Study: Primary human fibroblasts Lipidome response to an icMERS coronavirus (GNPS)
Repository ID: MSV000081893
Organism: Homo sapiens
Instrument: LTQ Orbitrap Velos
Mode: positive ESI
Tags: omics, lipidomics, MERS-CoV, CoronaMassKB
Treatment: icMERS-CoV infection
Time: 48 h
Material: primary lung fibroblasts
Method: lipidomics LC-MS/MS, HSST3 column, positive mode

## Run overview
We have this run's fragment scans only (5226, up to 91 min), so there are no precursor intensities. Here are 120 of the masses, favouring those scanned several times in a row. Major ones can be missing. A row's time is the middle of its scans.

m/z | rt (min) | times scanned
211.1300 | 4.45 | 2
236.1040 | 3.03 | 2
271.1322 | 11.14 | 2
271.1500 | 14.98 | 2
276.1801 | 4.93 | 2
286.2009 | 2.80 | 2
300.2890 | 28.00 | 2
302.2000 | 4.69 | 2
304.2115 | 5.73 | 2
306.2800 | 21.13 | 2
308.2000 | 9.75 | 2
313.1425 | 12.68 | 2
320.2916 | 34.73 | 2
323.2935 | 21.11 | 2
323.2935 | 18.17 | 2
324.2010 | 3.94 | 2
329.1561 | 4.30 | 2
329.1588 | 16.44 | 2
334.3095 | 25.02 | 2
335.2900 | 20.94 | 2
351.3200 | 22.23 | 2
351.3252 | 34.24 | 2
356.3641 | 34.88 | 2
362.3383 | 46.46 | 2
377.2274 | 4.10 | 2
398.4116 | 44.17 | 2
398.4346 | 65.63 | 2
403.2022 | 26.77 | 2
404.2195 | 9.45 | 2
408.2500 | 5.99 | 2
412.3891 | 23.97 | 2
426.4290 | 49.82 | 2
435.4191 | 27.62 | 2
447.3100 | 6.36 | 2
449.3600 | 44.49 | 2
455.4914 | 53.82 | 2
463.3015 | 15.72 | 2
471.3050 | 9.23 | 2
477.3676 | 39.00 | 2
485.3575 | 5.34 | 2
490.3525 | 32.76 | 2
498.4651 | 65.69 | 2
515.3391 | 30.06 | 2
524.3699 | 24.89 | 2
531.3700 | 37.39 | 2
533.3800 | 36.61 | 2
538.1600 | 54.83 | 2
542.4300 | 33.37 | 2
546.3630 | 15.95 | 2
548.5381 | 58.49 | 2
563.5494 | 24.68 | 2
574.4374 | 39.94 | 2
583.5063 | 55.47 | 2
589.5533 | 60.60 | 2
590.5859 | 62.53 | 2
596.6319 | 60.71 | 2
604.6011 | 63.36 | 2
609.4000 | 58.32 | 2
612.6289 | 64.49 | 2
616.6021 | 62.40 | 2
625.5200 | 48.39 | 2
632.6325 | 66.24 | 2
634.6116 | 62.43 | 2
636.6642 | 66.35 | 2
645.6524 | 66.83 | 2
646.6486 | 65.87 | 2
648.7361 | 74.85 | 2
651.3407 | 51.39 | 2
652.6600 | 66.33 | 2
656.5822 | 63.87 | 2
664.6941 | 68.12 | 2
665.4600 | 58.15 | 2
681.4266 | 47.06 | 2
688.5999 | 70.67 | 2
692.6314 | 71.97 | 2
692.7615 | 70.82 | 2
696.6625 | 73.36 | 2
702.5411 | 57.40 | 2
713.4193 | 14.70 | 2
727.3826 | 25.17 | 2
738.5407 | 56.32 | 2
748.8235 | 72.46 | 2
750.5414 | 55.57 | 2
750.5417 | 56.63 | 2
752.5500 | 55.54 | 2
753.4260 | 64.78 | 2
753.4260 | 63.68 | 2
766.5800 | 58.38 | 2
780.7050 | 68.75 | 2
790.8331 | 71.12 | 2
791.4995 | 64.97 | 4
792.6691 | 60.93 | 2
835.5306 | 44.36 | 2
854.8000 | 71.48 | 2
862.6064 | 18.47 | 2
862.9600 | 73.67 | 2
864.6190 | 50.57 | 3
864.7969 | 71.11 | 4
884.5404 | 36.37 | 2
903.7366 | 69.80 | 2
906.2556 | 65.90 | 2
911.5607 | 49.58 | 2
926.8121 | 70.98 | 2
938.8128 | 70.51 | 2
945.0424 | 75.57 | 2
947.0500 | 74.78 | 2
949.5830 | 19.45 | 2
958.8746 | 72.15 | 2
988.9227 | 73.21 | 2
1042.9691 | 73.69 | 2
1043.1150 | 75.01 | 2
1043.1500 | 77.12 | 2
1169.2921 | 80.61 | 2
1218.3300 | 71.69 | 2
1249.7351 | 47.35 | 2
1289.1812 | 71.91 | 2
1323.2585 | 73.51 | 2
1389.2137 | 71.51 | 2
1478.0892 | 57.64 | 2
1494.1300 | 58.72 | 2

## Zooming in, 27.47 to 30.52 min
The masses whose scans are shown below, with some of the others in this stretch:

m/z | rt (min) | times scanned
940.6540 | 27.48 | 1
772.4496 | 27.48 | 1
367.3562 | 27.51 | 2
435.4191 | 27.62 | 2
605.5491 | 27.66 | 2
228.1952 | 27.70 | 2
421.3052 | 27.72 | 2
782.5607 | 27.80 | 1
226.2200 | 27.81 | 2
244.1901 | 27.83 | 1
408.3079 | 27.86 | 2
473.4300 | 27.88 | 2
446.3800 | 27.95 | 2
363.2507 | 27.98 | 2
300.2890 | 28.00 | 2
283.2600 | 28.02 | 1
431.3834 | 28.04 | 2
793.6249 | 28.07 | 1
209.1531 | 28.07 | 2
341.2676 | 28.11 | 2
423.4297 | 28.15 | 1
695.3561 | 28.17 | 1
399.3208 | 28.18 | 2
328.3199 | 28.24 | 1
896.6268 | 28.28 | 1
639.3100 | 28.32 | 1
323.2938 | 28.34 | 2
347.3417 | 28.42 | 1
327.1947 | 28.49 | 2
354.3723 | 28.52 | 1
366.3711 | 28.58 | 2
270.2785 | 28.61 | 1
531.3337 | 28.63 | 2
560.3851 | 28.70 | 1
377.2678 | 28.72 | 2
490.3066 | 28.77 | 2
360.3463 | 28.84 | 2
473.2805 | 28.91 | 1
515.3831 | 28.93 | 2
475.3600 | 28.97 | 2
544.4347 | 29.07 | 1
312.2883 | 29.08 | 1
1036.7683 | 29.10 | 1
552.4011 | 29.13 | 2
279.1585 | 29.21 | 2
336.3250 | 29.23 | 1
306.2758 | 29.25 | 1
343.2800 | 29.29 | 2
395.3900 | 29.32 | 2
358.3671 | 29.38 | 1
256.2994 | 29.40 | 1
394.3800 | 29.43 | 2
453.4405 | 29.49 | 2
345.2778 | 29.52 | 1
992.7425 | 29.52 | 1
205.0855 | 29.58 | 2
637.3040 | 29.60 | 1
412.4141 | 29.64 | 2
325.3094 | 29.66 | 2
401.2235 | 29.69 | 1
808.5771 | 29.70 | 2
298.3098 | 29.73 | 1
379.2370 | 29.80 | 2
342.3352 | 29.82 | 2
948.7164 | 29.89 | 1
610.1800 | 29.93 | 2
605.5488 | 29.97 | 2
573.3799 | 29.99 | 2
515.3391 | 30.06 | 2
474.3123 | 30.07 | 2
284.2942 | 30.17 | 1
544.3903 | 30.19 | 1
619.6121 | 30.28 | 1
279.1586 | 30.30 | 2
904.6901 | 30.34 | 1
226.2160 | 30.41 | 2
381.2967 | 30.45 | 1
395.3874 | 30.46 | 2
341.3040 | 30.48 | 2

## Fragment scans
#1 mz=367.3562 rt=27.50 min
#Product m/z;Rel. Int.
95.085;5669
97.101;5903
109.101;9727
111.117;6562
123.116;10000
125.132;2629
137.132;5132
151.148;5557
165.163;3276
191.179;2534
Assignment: Likely formula C24H46O2 ([M+H]+, ion C24H47O2+).
Peak assignments: 191.179: C14H23+; 165.163: C12H21+; 151.148: C11H19+; 137.132: C10H17+; 125.132: C9H17+; 123.116: C9H15+; 111.117: C8H15+; 109.101: C8H13+; 97.101: C7H13+; 95.085: C7H11+

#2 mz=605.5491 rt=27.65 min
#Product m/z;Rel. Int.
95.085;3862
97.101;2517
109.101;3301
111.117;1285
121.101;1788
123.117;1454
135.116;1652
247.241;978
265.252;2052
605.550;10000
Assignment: Likely formula C39H74O5 ([M+H-H2O]+, ion C39H73O4+). Likely class: Glycerolipids.
Peak assignments: 605.550: C39H73O4+ (precursor); 265.252: C18H33O+; 247.241: C18H31+; 135.116: C10H15+; 123.117: C9H15+; 121.101: C9H13+; 111.117: C8H15+; 109.101: C8H13+; 97.101: C7H13+; 95.085: C7H11+

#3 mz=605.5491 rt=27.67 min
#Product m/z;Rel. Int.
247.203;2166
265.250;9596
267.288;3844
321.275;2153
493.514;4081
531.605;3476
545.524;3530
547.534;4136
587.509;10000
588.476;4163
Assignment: Composition C39H73O4+; not identified further. This scan alone may not settle the call. Much of the strong signal is not assigned to this ion.

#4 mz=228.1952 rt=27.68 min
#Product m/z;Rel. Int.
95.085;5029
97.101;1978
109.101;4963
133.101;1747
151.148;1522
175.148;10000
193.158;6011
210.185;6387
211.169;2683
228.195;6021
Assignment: Composition C13H26NO2+; not identified further.
Peak assignments: 228.195: C13H26NO2+ (precursor); 211.169: C13H23O2+ loss of NH3; 210.185: C13H24NO+ loss of H2O; 193.158: C13H21O+ loss of H2O + NH3; 175.148: C13H19+ loss of 2 H2O + NH3; 151.148: C11H19+ loss of C2H7NO2; 133.101: C10H13+; 109.101: C8H13+; 97.101: C7H13+; 95.085: C7H11+

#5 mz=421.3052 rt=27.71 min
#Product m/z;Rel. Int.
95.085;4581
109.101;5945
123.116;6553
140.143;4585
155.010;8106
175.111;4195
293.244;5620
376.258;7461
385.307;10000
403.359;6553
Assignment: By mass alone: 140.143 C9H18N+, 123.116 C9H15+, 109.101 C8H13+, 95.085 C7H11+.

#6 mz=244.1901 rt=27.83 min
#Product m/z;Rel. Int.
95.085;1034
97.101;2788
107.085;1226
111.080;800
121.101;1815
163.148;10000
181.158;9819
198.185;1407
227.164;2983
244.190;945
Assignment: Composition C13H26NO3+; not identified further.
Peak assignments: 244.190: C13H26NO3+ (precursor); 227.164: C13H23O3+ loss of NH3; 198.185: C12H24NO+ loss of CH2O2; 181.158: C12H21O+ loss of CH5NO2; 163.148: C12H19+; 121.101: C9H13+; 111.080: C7H11O+; 107.085: C8H11+; 97.101: C7H13+; 95.085: C7H11+

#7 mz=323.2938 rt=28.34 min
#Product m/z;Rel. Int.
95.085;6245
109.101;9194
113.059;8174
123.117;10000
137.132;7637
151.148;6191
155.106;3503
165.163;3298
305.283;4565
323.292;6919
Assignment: Likely formula C21H38O2 ([M+H]+, ion C21H39O2+).
Peak assignments: 323.292: C21H39O2+ (precursor); 305.283: C21H37O+ loss of H2O; 165.163: C12H21+; 155.106: C9H15O2+; 151.148: C11H19+; 137.132: C10H17+; 123.117: C9H15+; 113.059: C6H9O2+; 109.101: C8H13+; 95.085: C7H11+

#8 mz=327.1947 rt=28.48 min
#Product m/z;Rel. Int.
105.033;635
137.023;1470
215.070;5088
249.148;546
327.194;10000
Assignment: Octabenzone, CCCCCCCCOc1ccc(C(=O)c2ccccc2)c(O)c1 or a close isomer (C21H26O3, [M+H]+). Likely class: Benzene and substituted derivatives.
Peak assignments: 327.194: C21H27O3+ (precursor); 249.148: C15H21O3+ loss of C6H6; 215.070: C13H11O3+; 137.023: C7H5O3+; 105.033: C7H5O+
Candidates for C21H26O3 [M+H]+, with the chance of each: 0.47 Octabenzone, CCCCCCCCOc1ccc(C(=O)c2ccccc2)c(O)c1; 0.53 none of these

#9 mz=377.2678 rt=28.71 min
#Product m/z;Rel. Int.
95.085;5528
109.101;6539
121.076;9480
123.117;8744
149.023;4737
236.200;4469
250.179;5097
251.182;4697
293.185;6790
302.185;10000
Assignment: Tentative composition C23H37O4+.
Peak assignments: 302.185: C19H26O3+•; 149.023: C8H5O3+; 123.117: C9H15+; 109.101: C8H13+; 95.085: C7H11+
Candidates for C23H36O4 [M+H]+, with the chance of each: 0.21 CC12CCCCC1CCC1C2CCC2(C)C(OC(=O)CCC(=O)O)CCC12; 0.79 none of these

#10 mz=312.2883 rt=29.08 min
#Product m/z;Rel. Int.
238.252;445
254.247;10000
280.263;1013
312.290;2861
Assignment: Likely formula C19H37NO2 ([M+H]+, ion C19H38NO2+).
Peak assignments: 312.290: C19H38NO2+ (precursor); 280.263: C18H34NO+ loss of CH4O; 254.247: C16H32NO+ loss of C3H6O; 238.252: C16H32N+ loss of C3H6O2

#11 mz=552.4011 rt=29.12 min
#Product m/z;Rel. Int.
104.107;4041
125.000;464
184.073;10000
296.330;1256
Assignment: Lipid: LPC 20:0 (C28H58NO7P, [M+H]+). The spectrum gives chain length, not branching or attachment site.
Peak assignments: 296.330: C20H42N+; 184.073: C5H15NO4P+; 125.000: C2H6O4P+; 104.107: C5H14NO+

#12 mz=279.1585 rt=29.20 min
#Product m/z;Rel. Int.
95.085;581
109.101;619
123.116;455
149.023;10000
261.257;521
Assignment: Likely formula C16H22O4 ([M+H]+, ion C16H23O4+). Likely class: Benzene and substituted derivatives.
Peak assignments: 149.023: C8H5O3+; 123.116: C9H15+; 109.101: C8H13+; 95.085: C7H11+

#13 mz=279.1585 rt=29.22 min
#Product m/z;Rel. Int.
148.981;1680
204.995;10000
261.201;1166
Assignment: Composition C16H23O4+; not identified further. This scan alone may not settle the call. Much of the strong signal is not assigned to this ion.

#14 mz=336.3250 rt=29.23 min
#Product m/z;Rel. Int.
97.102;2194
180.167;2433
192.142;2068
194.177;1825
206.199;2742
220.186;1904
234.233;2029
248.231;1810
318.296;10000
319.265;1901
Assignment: Tentative composition C22H42NO+. This scan alone may not settle the call. Much of the strong signal is not assigned to this ion.

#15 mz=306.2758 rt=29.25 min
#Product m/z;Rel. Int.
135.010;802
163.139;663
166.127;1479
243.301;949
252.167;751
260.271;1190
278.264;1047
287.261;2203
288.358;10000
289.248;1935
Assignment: Tentative composition C18H37NNaO+. This ion alone may not settle the call. Much of the strong signal is not assigned to this ion.

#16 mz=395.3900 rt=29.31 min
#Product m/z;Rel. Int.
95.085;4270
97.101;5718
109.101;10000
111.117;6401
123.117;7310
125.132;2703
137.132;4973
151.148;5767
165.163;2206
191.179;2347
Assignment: Likely formula C26H50O2 ([M+H]+, ion C26H51O2+).
Peak assignments: 191.179: C14H23+; 165.163: C12H21+; 151.148: C11H19+; 137.132: C10H17+; 125.132: C9H17+; 123.117: C9H15+; 111.117: C8H15+; 109.101: C8H13+; 97.101: C7H13+; 95.085: C7H11+

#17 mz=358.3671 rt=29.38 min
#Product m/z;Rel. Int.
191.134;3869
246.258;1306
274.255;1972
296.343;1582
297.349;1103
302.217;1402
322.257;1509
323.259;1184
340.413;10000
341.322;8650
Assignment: Tentative composition C22H48NO2+.

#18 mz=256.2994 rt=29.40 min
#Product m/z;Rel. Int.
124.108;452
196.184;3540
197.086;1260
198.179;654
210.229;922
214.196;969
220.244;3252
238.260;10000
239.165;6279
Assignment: Tentative composition C17H38N+. Much of the strong signal is not assigned to this ion.

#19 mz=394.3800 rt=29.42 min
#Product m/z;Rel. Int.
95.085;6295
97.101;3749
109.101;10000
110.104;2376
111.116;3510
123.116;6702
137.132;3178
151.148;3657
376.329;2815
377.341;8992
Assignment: By mass alone: 151.148 C11H19+, 137.132 C10H17+, 123.116 C9H15+, 111.116 C8H15+, 109.101 C8H13+, 97.101 C7H13+, 95.085 C7H11+.

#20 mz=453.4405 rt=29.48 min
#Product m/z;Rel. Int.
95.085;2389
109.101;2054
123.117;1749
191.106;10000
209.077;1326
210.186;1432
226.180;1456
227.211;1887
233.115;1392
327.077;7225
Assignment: Tentative composition C28H57N2O2+.

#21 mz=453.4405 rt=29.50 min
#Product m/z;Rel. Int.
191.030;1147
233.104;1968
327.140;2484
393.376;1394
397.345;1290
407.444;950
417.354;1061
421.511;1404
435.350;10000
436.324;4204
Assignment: Tentative composition C28H57N2O2+. This scan alone may not settle the call. Much of the strong signal is not assigned to this ion.

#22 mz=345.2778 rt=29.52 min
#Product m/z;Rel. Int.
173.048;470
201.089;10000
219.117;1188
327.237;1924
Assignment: Composition C23H37O2+; not identified further. This scan alone may not settle the call. Much of the strong signal is not assigned to this ion.

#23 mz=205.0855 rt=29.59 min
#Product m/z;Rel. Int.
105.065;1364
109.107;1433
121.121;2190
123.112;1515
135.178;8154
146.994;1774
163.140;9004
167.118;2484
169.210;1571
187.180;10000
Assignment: Composition C12H13O3+; not identified further. This scan alone may not settle the call. Much of the strong signal is not assigned to this ion.

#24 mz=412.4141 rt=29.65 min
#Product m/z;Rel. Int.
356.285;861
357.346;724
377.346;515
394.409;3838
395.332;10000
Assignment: Tentative composition C26H54NO2+. Much of the strong signal is not assigned to this ion.

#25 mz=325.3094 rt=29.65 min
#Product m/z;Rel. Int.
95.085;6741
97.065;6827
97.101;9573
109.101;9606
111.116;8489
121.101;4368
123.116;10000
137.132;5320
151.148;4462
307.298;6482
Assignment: Likely formula C21H40O2 ([M+H]+, ion C21H41O2+).
Peak assignments: 307.298: C21H39O+ loss of H2O; 151.148: C11H19+; 137.132: C10H17+; 123.116: C9H15+; 121.101: C9H13+; 111.116: C8H15+; 109.101: C8H13+; 97.101: C7H13+; 97.065: C6H9O+; 95.085: C7H11+

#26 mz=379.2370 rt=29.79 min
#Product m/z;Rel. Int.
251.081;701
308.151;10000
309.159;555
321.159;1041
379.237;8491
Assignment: Likely formula C24H30N2O2 ([M+H]+, ion C24H31N2O2+). Likely class: Anthracenes.
Peak assignments: 379.237: C24H31N2O2+ (precursor); 321.159: C20H21N2O2+ loss of C4H10; 309.159: C19H21N2O2+ loss of C5H10; 308.151: C19H20N2O2+•; 251.081: C15H11N2O2+
Candidates for C24H30N2O2 [M+H]+, with the chance of each: 0.48 1,4-bis(pentylamino)anthracene-9,10-dione, CCCCCNc1ccc(NCCCCC)c2c1C(=O)c1ccccc1C2=O; 0.05 1,4-bis(3-methylbutylamino)anthracene-9,10-dione, CC(C)CCNc1ccc(NCCC(C)C)c2c1C(=O)c1ccccc1C2=O; 0.04 1,4-bis(2-methylbutylamino)anthracene-9,10-dione, CCC(C)CNc1ccc(NCC(C)CC)c2c1C(=O)c1ccccc1C2=O; 0.03 1,5-bis(pentylamino)anthracene-9,10-dione, CCCCCNc1cccc2c1C(=O)c1cccc(NCCCCC)c1C2=O; 0.40 none of these

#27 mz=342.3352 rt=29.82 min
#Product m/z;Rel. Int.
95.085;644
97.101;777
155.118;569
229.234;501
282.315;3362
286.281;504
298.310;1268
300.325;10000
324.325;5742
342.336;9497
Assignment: Likely formula C21H43NO2 ([M+H]+, ion C21H44NO2+).
Peak assignments: 342.336: C21H44NO2+ (precursor); 324.325: C21H42NO+ loss of H2O; 300.325: C19H42NO+ loss of C2H2O; 298.310: C19H40NO+ loss of C2H4O; 282.315: C19H40N+ loss of C2H4O2; 97.101: C7H13+; 95.085: C7H11+

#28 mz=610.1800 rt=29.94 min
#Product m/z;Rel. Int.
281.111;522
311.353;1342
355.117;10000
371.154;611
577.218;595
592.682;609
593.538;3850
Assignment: Likely siloxane background ion. This scan alone may not settle the call.

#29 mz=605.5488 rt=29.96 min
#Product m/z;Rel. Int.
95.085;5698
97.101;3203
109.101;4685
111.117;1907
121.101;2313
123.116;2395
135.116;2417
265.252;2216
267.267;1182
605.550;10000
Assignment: Composition C39H73O4+; not identified further. Likely class: Glycerolipids.
Peak assignments: 605.550: C39H73O4+ (precursor); 267.267: C18H35O+; 265.252: C18H33O+; 135.116: C10H15+; 123.116: C9H15+; 121.101: C9H13+; 111.117: C8H15+; 109.101: C8H13+; 97.101: C7H13+; 95.085: C7H11+

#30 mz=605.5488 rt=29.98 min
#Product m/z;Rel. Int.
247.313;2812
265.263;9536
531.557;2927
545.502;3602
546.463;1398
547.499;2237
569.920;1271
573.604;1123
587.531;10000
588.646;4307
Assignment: Composition C39H73O4+; not identified further. This scan alone may not settle the call.

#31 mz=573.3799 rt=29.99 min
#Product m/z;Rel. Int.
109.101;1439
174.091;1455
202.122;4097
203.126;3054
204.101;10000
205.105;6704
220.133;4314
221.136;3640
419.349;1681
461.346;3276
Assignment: By mass alone: 109.101 C8H13+.

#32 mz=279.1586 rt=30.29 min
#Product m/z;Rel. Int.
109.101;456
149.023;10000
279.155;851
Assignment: Likely formula C16H22O4 ([M+H]+, ion C16H23O4+). Likely class: Benzene and substituted derivatives.
Peak assignments: 149.023: C8H5O3+; 109.101: C8H13+

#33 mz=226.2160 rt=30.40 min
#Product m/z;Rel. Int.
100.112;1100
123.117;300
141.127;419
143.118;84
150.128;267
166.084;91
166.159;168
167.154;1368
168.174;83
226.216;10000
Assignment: Tentative composition C14H28NO+. This scan alone may not settle the call.
Peak assignments: 226.216: C14H28NO+ (precursor); 168.174: C11H22N+ loss of C3H6O; 166.159: C11H20N+ loss of C3H8O; 141.127: C9H17O+ loss of C5H11N; 123.117: C9H15+; 100.112: C6H14N+

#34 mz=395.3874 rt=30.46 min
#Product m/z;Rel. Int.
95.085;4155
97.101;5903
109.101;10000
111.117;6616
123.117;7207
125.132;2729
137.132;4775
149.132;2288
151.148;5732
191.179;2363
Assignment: Likely formula C26H50O2 ([M+H]+, ion C26H51O2+).
Peak assignments: 191.179: C14H23+; 151.148: C11H19+; 149.132: C11H17+; 137.132: C10H17+; 125.132: C9H17+; 123.117: C9H15+; 111.117: C8H15+; 109.101: C8H13+; 97.101: C7H13+; 95.085: C7H11+

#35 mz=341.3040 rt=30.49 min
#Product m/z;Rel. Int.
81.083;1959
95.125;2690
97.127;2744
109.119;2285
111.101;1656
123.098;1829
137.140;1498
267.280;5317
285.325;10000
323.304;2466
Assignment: Composition C21H41O3+; not identified further. This scan alone may not settle the call. Much of the strong signal is not assigned to this ion.

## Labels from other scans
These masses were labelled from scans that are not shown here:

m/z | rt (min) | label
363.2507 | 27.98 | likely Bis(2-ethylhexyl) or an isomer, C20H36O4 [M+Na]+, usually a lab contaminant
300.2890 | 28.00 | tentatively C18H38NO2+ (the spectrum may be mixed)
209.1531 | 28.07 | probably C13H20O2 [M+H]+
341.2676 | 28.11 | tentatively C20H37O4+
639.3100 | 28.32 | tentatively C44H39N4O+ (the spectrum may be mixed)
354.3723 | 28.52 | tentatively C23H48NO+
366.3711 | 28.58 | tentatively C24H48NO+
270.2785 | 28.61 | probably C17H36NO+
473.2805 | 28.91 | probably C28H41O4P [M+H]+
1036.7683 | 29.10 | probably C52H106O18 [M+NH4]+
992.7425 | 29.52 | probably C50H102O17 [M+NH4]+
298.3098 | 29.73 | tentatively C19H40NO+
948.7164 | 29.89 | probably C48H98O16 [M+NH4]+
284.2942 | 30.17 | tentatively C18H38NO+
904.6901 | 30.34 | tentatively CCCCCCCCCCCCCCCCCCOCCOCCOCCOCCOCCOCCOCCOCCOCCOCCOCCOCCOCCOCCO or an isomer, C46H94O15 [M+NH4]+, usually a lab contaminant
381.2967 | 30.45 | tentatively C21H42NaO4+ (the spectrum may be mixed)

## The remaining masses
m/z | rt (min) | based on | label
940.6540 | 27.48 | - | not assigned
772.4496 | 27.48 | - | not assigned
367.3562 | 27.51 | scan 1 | probably C24H46O2 [M+H]+
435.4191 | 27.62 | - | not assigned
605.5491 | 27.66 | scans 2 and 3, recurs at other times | probably C39H74O5 [M+H-H2O]+ (perhaps background, or a peak's tail)
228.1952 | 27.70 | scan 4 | C13H26NO2+
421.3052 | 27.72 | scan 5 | not assigned
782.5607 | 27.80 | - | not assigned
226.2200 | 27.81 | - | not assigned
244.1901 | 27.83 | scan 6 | C13H26NO3+
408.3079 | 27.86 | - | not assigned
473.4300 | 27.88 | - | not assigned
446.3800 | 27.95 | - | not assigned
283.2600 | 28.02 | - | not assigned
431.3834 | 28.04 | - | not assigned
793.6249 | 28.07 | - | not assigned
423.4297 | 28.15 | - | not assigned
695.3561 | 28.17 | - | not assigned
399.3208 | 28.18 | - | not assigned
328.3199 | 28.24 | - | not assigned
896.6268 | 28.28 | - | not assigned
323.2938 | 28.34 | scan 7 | probably C21H38O2 [M+H]+
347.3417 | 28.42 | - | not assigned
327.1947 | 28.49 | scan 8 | Octabenzone or an isomer, C21H26O3 [M+H]+, usually a lab contaminant
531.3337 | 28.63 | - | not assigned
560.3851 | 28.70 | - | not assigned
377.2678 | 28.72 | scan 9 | tentatively C23H37O4+
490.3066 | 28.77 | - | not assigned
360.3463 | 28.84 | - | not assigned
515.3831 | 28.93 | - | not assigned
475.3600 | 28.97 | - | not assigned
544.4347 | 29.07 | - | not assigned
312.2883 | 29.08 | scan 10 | probably C19H37NO2 [M+H]+
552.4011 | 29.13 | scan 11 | LPC 20:0, C28H58NO7P [M+H]+
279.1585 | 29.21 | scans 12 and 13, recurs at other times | probably C16H22O4 [M+H]+ (perhaps background, or a peak's tail)
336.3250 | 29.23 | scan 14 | tentatively C22H42NO+ (the spectrum may be mixed)
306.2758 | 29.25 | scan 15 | tentatively C18H37NNaO+ (the spectrum may be mixed)
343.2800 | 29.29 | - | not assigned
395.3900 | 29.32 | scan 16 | probably C26H50O2 [M+H]+
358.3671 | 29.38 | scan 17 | tentatively C22H48NO2+
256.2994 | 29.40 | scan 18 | tentatively C17H38N+ (the spectrum may be mixed)
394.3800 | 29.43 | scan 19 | not assigned
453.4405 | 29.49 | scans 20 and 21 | tentatively C28H57N2O2+
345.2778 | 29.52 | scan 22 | probably C23H37O2+ (the spectrum may be mixed)
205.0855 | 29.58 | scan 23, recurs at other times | probably C12H13O3+ (the spectrum may be mixed) (perhaps background, or a peak's tail)
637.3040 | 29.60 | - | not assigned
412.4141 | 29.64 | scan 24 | tentatively C26H54NO2+ (the spectrum may be mixed)
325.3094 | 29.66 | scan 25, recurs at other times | probably C21H40O2 [M+H]+ (perhaps background, or a peak's tail)
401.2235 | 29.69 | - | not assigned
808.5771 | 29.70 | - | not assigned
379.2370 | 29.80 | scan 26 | probably C24H30N2O2 [M+H]+
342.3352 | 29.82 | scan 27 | probably C21H43NO2 [M+H]+
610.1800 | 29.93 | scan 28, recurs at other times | probably a siloxane background ion (perhaps background, or a peak's tail)
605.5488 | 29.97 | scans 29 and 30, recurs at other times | C39H73O4+ (perhaps background, or a peak's tail)
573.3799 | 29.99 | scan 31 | not assigned
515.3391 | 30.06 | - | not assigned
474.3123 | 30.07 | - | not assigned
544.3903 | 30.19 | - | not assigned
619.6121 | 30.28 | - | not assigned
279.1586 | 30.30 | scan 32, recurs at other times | probably C16H22O4 [M+H]+ (perhaps background, or a peak's tail)
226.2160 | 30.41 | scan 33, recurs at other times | tentatively C14H28NO+ (perhaps background, or a peak's tail)
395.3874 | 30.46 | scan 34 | probably C26H50O2 [M+H]+
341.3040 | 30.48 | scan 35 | probably C21H41O3+ (the spectrum may be mixed)